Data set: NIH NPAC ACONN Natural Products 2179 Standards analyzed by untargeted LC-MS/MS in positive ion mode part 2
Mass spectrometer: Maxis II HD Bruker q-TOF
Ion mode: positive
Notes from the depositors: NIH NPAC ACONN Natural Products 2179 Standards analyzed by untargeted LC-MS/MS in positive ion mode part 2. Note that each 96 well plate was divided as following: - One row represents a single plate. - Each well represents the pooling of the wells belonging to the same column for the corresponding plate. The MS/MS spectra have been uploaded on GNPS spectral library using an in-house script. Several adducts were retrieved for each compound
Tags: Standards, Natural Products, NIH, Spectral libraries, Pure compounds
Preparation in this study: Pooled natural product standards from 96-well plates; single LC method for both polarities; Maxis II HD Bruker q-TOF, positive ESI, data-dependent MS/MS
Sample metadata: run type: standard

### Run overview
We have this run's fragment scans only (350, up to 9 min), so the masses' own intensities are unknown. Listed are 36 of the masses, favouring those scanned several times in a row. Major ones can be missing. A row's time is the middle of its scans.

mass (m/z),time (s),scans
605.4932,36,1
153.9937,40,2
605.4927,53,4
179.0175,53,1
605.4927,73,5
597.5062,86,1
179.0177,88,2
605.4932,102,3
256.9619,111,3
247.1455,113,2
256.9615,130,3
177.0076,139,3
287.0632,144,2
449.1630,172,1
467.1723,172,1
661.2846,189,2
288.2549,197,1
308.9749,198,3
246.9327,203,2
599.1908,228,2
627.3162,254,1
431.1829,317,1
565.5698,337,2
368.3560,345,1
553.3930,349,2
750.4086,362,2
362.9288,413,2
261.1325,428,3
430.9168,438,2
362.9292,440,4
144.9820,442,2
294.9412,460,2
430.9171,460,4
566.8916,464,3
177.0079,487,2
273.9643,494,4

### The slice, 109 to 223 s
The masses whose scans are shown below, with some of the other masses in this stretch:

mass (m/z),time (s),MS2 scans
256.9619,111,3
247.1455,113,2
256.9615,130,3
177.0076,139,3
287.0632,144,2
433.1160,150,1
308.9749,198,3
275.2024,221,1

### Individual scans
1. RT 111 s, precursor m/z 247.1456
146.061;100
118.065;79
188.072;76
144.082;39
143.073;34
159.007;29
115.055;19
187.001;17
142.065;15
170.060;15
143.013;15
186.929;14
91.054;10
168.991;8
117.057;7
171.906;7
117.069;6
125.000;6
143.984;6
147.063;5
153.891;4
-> The ion is C14H19N2O2+. Estimated probability 1.00.

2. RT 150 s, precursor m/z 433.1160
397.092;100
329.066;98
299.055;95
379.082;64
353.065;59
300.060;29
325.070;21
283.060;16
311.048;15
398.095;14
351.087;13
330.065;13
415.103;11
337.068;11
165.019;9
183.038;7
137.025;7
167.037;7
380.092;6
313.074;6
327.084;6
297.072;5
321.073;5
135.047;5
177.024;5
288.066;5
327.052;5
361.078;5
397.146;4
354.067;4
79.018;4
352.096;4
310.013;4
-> The ion is C21H21O10+. Estimated probability 1.00.

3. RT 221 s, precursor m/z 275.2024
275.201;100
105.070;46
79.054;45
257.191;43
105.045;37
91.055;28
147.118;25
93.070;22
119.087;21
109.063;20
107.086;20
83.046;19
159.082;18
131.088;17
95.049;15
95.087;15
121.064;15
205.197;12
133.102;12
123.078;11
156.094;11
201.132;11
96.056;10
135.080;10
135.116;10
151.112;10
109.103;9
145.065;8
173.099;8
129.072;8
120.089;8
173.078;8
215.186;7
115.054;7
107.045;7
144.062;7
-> The ion is C18H27O2+. Estimated probability 1.00.

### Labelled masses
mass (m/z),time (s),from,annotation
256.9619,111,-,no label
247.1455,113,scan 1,C14H19N2O2+
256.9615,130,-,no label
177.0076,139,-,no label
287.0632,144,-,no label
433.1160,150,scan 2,C21H21O10+
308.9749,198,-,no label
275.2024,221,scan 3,C18H27O2+